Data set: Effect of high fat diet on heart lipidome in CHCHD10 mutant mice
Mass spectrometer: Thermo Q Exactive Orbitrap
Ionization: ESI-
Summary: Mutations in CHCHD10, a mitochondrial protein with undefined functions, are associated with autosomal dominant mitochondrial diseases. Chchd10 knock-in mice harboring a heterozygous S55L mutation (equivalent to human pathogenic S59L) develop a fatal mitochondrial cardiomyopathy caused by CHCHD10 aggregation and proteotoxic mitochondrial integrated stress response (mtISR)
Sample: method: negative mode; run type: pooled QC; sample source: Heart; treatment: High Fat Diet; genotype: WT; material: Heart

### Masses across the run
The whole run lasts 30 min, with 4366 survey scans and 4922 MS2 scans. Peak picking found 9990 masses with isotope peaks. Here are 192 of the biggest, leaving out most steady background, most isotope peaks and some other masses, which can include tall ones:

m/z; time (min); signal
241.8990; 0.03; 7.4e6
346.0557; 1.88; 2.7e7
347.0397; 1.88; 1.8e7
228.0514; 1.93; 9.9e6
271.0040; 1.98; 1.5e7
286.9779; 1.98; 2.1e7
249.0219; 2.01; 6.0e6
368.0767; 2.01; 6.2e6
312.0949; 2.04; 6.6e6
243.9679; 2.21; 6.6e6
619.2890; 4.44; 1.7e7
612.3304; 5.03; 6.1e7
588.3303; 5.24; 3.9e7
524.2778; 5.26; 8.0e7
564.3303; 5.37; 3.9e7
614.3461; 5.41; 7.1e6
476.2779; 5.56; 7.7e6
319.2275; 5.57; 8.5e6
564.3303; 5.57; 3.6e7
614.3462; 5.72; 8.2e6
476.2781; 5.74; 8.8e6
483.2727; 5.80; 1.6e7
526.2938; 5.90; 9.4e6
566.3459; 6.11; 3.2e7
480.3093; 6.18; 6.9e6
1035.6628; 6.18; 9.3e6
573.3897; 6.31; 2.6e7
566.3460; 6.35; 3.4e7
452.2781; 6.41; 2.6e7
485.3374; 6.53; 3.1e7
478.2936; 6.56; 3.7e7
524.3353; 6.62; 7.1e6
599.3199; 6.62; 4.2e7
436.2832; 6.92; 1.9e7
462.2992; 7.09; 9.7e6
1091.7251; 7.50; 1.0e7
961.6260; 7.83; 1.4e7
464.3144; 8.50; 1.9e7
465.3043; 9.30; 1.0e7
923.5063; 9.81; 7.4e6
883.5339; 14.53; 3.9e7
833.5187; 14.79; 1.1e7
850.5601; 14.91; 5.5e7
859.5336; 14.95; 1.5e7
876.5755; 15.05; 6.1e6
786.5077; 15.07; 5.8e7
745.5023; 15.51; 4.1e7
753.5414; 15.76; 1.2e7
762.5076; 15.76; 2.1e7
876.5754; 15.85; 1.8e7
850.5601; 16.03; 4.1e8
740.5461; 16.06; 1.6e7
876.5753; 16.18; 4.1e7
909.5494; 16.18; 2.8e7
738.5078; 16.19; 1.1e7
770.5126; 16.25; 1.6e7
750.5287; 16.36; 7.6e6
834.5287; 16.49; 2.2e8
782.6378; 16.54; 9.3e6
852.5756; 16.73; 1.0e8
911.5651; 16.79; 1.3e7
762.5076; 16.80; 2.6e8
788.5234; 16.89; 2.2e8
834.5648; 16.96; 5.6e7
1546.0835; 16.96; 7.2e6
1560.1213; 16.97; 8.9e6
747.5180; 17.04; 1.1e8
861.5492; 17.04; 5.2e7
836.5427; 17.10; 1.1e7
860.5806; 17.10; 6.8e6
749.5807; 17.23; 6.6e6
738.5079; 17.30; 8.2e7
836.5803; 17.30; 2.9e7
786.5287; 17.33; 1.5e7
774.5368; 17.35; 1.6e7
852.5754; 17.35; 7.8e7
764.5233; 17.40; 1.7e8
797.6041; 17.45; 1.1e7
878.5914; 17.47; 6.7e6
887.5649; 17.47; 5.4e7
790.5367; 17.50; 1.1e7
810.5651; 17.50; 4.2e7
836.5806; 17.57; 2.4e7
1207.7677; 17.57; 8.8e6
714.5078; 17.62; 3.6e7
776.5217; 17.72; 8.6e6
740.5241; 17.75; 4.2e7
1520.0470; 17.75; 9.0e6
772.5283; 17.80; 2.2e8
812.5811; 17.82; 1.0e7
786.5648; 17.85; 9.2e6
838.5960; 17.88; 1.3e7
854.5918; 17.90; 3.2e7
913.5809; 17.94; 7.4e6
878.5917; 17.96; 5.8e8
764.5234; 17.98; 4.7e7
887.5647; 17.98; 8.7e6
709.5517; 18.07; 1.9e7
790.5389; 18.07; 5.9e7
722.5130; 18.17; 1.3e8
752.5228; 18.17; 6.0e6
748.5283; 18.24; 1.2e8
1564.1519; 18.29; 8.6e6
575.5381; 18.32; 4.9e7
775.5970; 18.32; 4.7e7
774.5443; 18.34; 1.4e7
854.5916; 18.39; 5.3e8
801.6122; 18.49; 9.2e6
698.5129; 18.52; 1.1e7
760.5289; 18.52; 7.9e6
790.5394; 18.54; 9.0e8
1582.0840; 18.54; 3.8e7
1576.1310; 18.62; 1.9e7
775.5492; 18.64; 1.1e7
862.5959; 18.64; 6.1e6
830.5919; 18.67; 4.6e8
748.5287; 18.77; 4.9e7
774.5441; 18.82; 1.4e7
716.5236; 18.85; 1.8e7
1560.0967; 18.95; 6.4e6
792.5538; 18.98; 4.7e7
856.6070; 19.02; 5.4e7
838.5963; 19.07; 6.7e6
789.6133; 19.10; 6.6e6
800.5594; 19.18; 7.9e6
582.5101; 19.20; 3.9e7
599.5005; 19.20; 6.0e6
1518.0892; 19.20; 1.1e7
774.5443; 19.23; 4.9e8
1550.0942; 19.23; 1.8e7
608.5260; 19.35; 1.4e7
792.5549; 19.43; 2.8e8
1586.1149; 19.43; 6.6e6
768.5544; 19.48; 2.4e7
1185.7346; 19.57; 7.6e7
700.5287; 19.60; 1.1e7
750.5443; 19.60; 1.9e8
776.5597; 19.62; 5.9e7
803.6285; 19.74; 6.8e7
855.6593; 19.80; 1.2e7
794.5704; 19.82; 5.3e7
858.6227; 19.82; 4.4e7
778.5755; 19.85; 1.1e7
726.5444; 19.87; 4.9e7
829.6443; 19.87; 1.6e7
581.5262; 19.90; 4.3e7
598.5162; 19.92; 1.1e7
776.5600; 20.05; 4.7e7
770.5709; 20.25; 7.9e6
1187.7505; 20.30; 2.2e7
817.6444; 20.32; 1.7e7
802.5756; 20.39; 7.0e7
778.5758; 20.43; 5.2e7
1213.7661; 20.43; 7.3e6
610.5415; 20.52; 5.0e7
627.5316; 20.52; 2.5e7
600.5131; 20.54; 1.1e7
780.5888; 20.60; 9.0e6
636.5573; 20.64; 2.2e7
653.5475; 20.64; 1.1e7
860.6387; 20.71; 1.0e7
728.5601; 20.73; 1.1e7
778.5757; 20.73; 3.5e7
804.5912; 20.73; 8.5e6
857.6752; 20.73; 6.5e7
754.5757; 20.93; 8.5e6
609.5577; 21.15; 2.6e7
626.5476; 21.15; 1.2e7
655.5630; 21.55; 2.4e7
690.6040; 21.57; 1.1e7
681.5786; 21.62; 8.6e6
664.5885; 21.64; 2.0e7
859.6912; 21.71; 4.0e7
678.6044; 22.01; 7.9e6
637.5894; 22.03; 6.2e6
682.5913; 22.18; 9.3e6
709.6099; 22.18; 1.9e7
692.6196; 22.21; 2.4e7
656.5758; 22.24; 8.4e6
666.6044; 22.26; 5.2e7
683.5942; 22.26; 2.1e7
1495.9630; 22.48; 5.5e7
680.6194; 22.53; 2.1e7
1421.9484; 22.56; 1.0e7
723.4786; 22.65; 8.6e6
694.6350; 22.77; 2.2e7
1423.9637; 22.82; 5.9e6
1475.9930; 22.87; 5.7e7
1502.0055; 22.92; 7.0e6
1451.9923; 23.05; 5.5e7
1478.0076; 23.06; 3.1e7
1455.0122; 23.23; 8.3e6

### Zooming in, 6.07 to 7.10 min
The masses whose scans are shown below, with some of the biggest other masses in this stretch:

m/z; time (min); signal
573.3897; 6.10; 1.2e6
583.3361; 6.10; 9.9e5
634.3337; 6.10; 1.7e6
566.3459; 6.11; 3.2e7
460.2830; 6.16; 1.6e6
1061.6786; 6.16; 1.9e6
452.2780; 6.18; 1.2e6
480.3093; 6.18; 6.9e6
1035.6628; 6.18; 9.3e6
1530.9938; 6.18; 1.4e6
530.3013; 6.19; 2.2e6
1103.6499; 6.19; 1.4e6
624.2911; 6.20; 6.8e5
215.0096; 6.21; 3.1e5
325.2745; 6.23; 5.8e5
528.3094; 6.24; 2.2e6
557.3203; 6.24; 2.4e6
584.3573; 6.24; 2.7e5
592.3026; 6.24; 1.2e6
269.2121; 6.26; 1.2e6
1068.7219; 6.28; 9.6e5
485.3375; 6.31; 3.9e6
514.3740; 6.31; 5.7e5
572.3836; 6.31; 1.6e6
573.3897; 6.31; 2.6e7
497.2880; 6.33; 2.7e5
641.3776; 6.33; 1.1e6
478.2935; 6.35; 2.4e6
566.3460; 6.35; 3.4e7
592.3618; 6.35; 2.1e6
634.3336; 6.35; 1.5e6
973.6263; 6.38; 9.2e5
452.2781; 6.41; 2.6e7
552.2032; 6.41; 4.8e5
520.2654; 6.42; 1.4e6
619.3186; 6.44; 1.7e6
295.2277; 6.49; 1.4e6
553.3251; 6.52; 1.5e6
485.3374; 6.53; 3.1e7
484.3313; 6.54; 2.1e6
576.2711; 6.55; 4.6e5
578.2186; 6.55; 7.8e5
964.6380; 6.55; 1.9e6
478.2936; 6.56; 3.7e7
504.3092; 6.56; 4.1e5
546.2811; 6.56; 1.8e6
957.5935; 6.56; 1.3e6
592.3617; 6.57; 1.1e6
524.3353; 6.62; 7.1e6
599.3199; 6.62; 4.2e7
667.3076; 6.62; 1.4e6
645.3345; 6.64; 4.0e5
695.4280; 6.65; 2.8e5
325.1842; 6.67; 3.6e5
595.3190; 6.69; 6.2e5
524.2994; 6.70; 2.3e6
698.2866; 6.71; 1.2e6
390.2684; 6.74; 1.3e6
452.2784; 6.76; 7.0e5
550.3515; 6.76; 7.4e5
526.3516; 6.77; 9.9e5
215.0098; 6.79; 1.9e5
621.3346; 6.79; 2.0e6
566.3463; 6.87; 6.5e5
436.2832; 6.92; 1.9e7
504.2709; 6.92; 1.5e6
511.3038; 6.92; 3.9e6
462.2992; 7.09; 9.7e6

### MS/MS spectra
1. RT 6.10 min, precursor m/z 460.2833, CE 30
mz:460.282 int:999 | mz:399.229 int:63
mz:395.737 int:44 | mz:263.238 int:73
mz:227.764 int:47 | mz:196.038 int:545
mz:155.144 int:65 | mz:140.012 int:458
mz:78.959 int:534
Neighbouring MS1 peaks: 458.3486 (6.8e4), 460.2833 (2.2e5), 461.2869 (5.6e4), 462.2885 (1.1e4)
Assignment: Tentatively the lipid LPE O-18:3 (C23H44NO6P, [M-H]-). Estimated probability 0.60.
Annotated peaks:
460.282 = C23H43NO6P- (precursor)
399.229 = C21H36O5P-
263.238 = C18H31O-
196.038 = C5H11NO5P-
155.144 = C10H19O-
140.012 = C2H7NO4P-
78.959 = O3P-

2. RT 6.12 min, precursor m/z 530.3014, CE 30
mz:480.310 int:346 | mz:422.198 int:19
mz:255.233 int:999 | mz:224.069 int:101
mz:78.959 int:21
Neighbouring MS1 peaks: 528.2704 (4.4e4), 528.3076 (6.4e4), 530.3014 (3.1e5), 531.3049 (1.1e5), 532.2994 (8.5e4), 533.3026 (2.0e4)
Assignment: Probably LPC 16:0, C24H50NO7P, as [M+Cl]-. Estimated probability 0.84.
Annotated peaks:
255.233 = C16H31O2-

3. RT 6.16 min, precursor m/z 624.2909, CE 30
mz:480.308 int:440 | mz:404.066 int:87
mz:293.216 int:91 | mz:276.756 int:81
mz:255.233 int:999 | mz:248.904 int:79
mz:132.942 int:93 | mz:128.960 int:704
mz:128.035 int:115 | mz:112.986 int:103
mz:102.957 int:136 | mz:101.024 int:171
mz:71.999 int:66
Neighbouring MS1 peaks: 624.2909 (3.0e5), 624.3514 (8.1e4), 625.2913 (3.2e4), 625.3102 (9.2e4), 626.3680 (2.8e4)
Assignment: Unassigned.

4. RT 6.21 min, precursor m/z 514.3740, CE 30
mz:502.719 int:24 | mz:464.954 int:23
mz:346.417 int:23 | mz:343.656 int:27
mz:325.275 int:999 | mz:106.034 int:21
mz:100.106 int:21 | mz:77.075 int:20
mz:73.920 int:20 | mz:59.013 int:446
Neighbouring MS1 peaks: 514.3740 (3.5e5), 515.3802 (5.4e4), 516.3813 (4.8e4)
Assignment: Ranked ion formulas (unconfirmed): C28H52NO7- 0.68. Under C28H52NO7-: fragments: 325.275 C20H37O3-, 59.013 C2H3O2-.

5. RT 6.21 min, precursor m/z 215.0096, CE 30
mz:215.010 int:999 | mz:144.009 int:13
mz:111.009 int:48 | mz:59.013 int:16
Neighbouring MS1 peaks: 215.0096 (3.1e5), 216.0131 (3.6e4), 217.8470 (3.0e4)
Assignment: Best ion formula, uncertain: C10H3N2O4-. A better scan would help confirm this.

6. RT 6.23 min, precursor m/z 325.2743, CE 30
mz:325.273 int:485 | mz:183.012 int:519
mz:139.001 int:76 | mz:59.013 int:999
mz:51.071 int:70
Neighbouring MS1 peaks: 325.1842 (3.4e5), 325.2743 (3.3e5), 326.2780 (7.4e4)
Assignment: Best ion formula, uncertain: C20H37O3-. Estimated probability 0.86. The spectrum may be mixed.
Annotated peaks:
325.273 = C20H37O3- (precursor)
59.013 = C2H3O2-

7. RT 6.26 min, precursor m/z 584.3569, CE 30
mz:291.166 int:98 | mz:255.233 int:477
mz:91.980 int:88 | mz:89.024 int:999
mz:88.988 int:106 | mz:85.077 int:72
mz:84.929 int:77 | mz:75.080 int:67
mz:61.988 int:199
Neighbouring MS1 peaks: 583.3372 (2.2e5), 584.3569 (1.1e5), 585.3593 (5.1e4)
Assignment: Best ion formula, uncertain: C27H55NO10P-. Another ion of the same compound would help confirm this. Estimated probability 0.74.
Annotated peaks:
255.233 = C16H31O2-
89.024 = C3H5O3-
88.988 = C2HO4-

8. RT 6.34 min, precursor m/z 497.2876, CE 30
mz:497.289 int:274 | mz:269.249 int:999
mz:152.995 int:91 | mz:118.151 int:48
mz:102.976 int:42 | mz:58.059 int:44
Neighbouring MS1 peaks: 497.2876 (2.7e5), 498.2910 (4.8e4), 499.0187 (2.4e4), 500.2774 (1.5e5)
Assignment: Likely formula C23H47O9P ([M-H]-, ion C23H46O9P-). Estimated probability 0.91. Likely class: Glycerophospholipids. A better scan would help confirm this.
Annotated peaks:
497.289 = C23H46O9P- (precursor)
269.249 = C17H33O2-
152.995 = C3H6O5P-

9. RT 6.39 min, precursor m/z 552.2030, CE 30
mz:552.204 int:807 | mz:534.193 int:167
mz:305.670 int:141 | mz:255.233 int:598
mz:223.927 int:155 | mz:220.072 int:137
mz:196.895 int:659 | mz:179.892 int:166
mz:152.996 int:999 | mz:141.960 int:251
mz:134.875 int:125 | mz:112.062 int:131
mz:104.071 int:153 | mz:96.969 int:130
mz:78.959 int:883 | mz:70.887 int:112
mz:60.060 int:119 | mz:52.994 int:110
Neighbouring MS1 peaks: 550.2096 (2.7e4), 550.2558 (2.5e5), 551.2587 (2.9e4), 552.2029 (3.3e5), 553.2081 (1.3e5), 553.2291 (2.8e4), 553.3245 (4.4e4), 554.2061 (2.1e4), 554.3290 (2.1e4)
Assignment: Neutral losses: H2O to 534.193.

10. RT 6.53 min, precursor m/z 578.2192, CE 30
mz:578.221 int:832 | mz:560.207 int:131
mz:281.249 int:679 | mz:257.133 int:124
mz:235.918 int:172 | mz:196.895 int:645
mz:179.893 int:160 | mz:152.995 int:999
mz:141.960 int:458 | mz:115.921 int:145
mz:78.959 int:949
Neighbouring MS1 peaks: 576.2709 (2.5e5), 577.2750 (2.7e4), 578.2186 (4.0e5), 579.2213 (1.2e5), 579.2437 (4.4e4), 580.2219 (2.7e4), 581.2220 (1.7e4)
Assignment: Neutral losses: H2O to 560.207. Ranked ion formulas (unconfirmed): C25H41NO10PS- 0.14.

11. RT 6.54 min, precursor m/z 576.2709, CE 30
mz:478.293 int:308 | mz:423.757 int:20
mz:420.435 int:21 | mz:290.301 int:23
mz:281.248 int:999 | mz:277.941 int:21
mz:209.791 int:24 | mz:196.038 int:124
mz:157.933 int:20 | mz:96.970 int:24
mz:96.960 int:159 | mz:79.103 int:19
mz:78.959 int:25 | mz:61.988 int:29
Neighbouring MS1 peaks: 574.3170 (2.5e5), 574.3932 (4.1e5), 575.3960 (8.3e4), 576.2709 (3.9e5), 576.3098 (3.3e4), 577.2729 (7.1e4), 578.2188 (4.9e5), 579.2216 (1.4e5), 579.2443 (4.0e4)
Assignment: Neutral losses: H3PO4 to 478.293. Ranked ion formulas (unconfirmed): C23H48NO11P2- 0.83. Under C23H48NO11P2-: assigned ions: 478.293 C23H45NO7P-, 281.248 C18H33O2-, 196.038 C5H11NO5P-.

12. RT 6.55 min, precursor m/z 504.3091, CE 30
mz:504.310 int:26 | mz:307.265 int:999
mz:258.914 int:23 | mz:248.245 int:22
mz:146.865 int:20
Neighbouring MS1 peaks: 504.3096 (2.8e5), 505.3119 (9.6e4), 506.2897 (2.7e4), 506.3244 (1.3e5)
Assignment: Probably LPE 20:2, C25H48NO7P, as [M-H]-. Estimated probability 0.78.
Annotated peaks:
504.310 = C25H47NO7P- (precursor)
307.265 = C20H35O2-

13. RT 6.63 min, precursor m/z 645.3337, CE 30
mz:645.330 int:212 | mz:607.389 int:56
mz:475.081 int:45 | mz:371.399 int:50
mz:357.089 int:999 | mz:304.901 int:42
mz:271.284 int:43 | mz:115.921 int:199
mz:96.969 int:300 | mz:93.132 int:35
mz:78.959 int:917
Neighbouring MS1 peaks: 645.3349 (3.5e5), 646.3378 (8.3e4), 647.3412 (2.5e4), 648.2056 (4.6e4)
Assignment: Ranked ion formulas (unconfirmed): C39H50O6P- 0.08.

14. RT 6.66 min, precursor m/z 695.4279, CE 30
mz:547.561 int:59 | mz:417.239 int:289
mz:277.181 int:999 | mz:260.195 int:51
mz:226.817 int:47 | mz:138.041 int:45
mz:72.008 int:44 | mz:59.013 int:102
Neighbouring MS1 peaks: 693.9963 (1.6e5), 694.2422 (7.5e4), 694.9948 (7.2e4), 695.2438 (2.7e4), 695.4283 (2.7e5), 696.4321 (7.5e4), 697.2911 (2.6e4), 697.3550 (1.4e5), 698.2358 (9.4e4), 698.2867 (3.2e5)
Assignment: The ion is C40H59N2O8-. Estimated probability 1.00. Likely class: Carboxylic acids and derivatives.
Annotated peaks:
417.239 = C23H33N2O5-
277.181 = C17H25O3-
138.041 = C3H8NO5-
72.008 = C2H2NO2-
59.013 = C2H3O2-

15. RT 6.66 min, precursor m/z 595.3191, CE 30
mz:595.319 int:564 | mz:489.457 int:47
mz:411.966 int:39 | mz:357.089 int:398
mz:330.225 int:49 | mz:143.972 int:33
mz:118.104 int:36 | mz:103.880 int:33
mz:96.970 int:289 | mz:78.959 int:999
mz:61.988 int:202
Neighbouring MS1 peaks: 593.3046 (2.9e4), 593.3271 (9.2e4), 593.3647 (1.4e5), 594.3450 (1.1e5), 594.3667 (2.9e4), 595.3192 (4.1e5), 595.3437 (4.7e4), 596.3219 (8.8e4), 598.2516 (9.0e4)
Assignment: The ion is C27H52N2O8PS-. Estimated probability 0.92.
Annotated peaks:
595.319 = C27H52N2O8PS- (precursor)
357.089 = C11H22N2O7PS-
96.970 = H2O4P-
78.959 = O3P-

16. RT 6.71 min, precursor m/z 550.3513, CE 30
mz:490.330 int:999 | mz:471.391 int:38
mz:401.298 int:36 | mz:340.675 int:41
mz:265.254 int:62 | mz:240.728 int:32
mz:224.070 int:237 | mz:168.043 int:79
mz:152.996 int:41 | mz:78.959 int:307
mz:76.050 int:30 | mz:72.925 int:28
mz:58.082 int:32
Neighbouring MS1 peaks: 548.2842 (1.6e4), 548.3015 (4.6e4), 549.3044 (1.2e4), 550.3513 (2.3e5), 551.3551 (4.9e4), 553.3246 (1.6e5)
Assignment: The ion is C27H53NO8P-. Estimated probability 1.00. Likely class: Glycerophospholipids.
Annotated peaks:
490.330 = C25H49NO6P-
265.254 = C18H33O-
224.070 = C7H15NO5P-
168.043 = C4H11NO4P-
152.996 = C3H6O5P-
78.959 = O3P-

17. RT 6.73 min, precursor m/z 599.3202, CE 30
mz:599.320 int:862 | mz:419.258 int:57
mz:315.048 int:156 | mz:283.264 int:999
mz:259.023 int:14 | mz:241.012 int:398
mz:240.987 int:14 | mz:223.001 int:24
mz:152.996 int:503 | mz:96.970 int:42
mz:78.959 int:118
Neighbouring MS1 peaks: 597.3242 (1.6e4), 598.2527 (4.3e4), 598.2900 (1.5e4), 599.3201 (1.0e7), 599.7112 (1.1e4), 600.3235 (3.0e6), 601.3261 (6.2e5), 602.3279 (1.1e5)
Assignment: lysophosphatidylinositol; LPI 18:0; C27H53O12P; [M-H]-.
Annotated peaks:
599.320 = C27H52O12P- (precursor)
315.048 = C9H16O10P-
283.264 = C18H35O2-
241.012 = C6H10O8P-
152.996 = C3H6O5P-
96.970 = H2O4P-
78.959 = O3P-

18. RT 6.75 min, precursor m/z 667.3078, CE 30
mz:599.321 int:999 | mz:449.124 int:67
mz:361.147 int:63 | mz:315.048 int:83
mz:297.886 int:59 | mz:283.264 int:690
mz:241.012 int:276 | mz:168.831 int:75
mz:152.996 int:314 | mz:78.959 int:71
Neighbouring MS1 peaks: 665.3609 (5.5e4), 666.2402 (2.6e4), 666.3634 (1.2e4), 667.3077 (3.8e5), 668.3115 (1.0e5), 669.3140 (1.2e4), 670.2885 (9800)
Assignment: Elutes with scan 17, and together they fit one molecule, C27H53O12P, as [M-H]- there and [M-H+HCOONa]- here. Probably LPI 18:0, C27H53O12P, as [M-H+HCOONa]-. Another ion of the same compound would help confirm this. Estimated probability 0.79.
Annotated peaks:
599.321 = C27H52O12P-
283.264 = C18H35O2-
78.959 = O3P-

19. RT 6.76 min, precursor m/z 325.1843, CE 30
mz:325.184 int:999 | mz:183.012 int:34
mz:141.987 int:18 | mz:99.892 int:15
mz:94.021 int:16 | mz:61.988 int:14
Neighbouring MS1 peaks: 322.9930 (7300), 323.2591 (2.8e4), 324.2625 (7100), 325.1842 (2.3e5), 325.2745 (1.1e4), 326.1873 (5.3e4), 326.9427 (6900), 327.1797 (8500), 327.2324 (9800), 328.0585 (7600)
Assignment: The ion is C18H29O3S-. A better scan would help confirm this.

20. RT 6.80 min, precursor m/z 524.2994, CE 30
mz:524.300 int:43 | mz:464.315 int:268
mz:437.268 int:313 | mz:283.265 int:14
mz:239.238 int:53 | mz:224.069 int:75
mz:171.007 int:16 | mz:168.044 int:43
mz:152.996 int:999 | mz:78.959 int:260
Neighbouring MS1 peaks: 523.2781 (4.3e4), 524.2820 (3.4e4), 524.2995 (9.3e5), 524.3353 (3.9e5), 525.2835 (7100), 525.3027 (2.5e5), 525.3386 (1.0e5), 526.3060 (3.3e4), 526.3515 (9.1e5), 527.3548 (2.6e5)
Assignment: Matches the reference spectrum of LPS 18:0: C24H48NO9P, ion [M-H]-.
Annotated peaks:
524.300 = C24H47NO9P- (precursor)
437.268 = C21H42O7P-
171.007 = C3H8O6P-
152.996 = C3H6O5P-
78.959 = O3P-

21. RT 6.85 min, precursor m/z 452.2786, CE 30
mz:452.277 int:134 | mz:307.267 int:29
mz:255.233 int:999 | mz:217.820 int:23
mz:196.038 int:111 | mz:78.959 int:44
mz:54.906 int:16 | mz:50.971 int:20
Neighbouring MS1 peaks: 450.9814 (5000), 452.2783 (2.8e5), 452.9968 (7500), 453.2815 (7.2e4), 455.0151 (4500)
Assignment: LPE 16:0, C21H44NO7P, [M-H]-; lysophosphatidylethanolamine by its class-specific fragments. Branching and the place of the chain on the backbone are not determined.
Annotated peaks:
452.277 = C21H43NO7P- (precursor)
255.233 = C16H31O2-
196.038 = C5H11NO5P-
78.959 = O3P-

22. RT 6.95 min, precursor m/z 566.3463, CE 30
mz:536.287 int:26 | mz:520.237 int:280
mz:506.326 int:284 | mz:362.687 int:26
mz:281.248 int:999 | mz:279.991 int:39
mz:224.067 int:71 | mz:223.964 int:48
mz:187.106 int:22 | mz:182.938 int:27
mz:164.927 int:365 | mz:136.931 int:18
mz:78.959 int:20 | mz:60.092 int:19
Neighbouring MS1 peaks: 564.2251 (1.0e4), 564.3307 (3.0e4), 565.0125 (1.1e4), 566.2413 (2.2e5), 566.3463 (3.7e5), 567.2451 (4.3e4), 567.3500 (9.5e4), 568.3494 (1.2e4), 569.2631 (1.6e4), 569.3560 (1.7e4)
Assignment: Fragments are those of a lysophosphatidylcholine. Mass fits LPC 18:1, C26H52NO7P, as [M+HCOO]-.
Annotated peaks:
506.326 = C25H49NO7P-
281.248 = C18H33O2-

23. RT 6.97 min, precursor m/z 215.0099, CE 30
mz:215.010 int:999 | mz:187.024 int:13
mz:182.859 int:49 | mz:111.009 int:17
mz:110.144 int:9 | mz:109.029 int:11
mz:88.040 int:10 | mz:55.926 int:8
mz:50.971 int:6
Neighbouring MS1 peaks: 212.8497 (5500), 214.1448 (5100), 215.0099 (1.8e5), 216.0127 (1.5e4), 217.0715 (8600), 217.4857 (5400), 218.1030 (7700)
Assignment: Best ion formula, uncertain: C10H3N2O4-. A better scan would help confirm this.

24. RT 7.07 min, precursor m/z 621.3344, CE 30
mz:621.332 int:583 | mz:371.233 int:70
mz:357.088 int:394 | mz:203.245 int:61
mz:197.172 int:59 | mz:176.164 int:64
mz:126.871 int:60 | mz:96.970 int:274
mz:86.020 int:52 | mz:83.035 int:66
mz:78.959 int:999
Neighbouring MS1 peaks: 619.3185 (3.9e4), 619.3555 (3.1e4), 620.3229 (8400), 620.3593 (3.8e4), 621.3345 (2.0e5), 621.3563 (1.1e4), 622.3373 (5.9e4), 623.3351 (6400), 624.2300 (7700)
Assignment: Likely formula C29H55N2O8PS ([M-H]-, ion C29H54N2O8PS-). Estimated probability 0.82.
Structure candidates for C29H55N2O8PS [M-H]-, most likely first:
CCCCCCCCC=CCCCCCCCC(=O)SCCNC(=O)CCNC(=O)C(O)C(C)(C)COP(=O)(O)O: 0.48
CCCCCCCCC=CCCCCCCCC(=O)OC(C(=O)NCCC(=O)NCCS)C(C)(C)COP(=O)(O)O (in silico): 0.04
none of these: 0.48
Annotated peaks:
621.332 = C29H54N2O8PS- (precursor)
357.088 = C11H22N2O7PS-
96.970 = H2O4P-
78.959 = O3P-

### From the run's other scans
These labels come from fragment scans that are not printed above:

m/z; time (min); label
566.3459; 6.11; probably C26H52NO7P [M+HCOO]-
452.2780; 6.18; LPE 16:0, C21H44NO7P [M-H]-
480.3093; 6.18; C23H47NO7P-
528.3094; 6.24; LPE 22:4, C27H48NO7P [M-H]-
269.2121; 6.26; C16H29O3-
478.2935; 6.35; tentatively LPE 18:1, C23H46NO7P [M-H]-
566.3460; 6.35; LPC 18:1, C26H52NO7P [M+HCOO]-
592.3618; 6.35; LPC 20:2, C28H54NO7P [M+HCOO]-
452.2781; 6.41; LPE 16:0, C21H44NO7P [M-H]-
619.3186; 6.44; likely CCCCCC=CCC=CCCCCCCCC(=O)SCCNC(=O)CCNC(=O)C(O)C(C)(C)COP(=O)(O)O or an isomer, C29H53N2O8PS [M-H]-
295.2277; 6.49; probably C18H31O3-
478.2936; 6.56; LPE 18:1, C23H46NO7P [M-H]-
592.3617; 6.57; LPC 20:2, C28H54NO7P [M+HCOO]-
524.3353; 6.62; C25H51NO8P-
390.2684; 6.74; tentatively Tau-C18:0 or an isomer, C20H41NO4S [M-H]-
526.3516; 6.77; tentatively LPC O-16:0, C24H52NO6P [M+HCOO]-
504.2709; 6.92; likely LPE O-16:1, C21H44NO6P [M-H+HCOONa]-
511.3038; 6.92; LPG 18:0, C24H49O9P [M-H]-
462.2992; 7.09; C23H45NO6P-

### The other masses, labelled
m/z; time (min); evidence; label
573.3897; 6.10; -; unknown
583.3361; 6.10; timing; probably [M+NO3]- of the molecule that gives 566.3459 (C26H52NO7P)
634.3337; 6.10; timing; probably [M+HCOO+HCOONa]- of the molecule that gives 566.3459 (C26H52NO7P)
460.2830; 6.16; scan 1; tentatively LPE O-18:3, C23H44NO6P [M-H]-
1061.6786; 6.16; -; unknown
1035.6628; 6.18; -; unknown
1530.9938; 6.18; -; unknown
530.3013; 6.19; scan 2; likely LPC 16:0, C24H50NO7P [M+Cl]-
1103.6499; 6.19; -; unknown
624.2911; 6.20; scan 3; unknown
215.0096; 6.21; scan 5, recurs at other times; tentatively C10H3N2O4- (perhaps background, or a peak's tail)
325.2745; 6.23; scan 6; tentatively C20H37O3- (the spectrum may be mixed)
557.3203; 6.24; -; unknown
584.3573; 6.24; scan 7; tentatively C27H55NO10P-
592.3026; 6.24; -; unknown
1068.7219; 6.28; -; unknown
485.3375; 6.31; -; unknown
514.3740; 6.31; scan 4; unknown
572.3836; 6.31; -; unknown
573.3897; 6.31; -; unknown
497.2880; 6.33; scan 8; probably C23H47O9P [M-H]-
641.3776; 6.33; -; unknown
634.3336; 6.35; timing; probably [M+HCOO+HCOONa]- of the molecule that gives 566.3460 (LPC 18:1)
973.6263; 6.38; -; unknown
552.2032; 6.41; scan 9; unknown
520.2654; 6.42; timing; probably [M-H+HCOONa]- of the molecule that gives 452.2781 (LPE 16:0)
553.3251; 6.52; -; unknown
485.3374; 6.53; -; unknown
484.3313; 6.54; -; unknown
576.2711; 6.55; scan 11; unknown
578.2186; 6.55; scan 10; unknown
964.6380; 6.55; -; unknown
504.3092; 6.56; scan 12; likely LPE 20:2, C25H48NO7P [M-H]-
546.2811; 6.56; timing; probably [M-H+HCOONa]- of the molecule that gives 478.2936 (LPE 18:1)
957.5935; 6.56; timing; probably [2M-H]- of the molecule that gives 478.2936 (LPE 18:1)
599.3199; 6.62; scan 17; LPI 18:0, C27H53O12P [M-H]-
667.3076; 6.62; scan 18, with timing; probably [M-H+HCOONa]- of the molecule that gives 599.3199 (LPI 18:0)
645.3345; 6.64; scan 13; unknown
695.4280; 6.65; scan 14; C40H59N2O8-
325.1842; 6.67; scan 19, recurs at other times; probably C18H29O3S- (perhaps background, or a peak's tail)
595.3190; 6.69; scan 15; C27H52N2O8PS-
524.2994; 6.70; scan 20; putatively LPS 18:0, C24H48NO9P [M-H]-
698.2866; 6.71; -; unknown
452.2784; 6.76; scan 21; LPE 16:0, C21H44NO7P [M-H]-
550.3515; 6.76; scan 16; C27H53NO8P-
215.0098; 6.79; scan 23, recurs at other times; tentatively C10H3N2O4- (perhaps background, or a peak's tail)
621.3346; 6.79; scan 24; probably C29H55N2O8PS [M-H]-
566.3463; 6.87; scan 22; LPC 18:1, C26H52NO7P [M+HCOO]-
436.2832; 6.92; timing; probably [M-H]- of the molecule that gives 504.2709 (likely LPE O-16:1)

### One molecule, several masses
- At 6.11 min, 3 masses probably come from one molecule, C26H52NO7P: 566.3459 [M+HCOO]-, 583.3361 [M+NO3]- and 634.3337 [M+HCOO+HCOONa]-.
- At 6.35 min, 2 masses probably come from one molecule, LPC 18:1 (C26H52NO7P): 566.3460 [M+HCOO]- and 634.3336 [M+HCOO+HCOONa]-.
- At 6.41 min, 2 masses probably come from one molecule, LPE 16:0 (C21H44NO7P): 452.2781 [M-H]- and 520.2654 [M-H+HCOONa]-.
- At 6.56 min, 3 masses probably come from one molecule, LPE 18:1 (C23H46NO7P): 478.2936 [M-H]-, 546.2811 [M-H+HCOONa]- and 957.5935 [2M-H]-.
- At 6.62 min, 2 masses probably come from one molecule, LPI 18:0 (C27H53O12P): 599.3199 [M-H]- and 667.3076 [M-H+HCOONa]-.
- At 6.92 min, 2 masses probably come from one molecule, likely LPE O-16:1 (C21H44NO6P): 504.2709 [M-H+HCOONa]- and 436.2832 [M-H]-.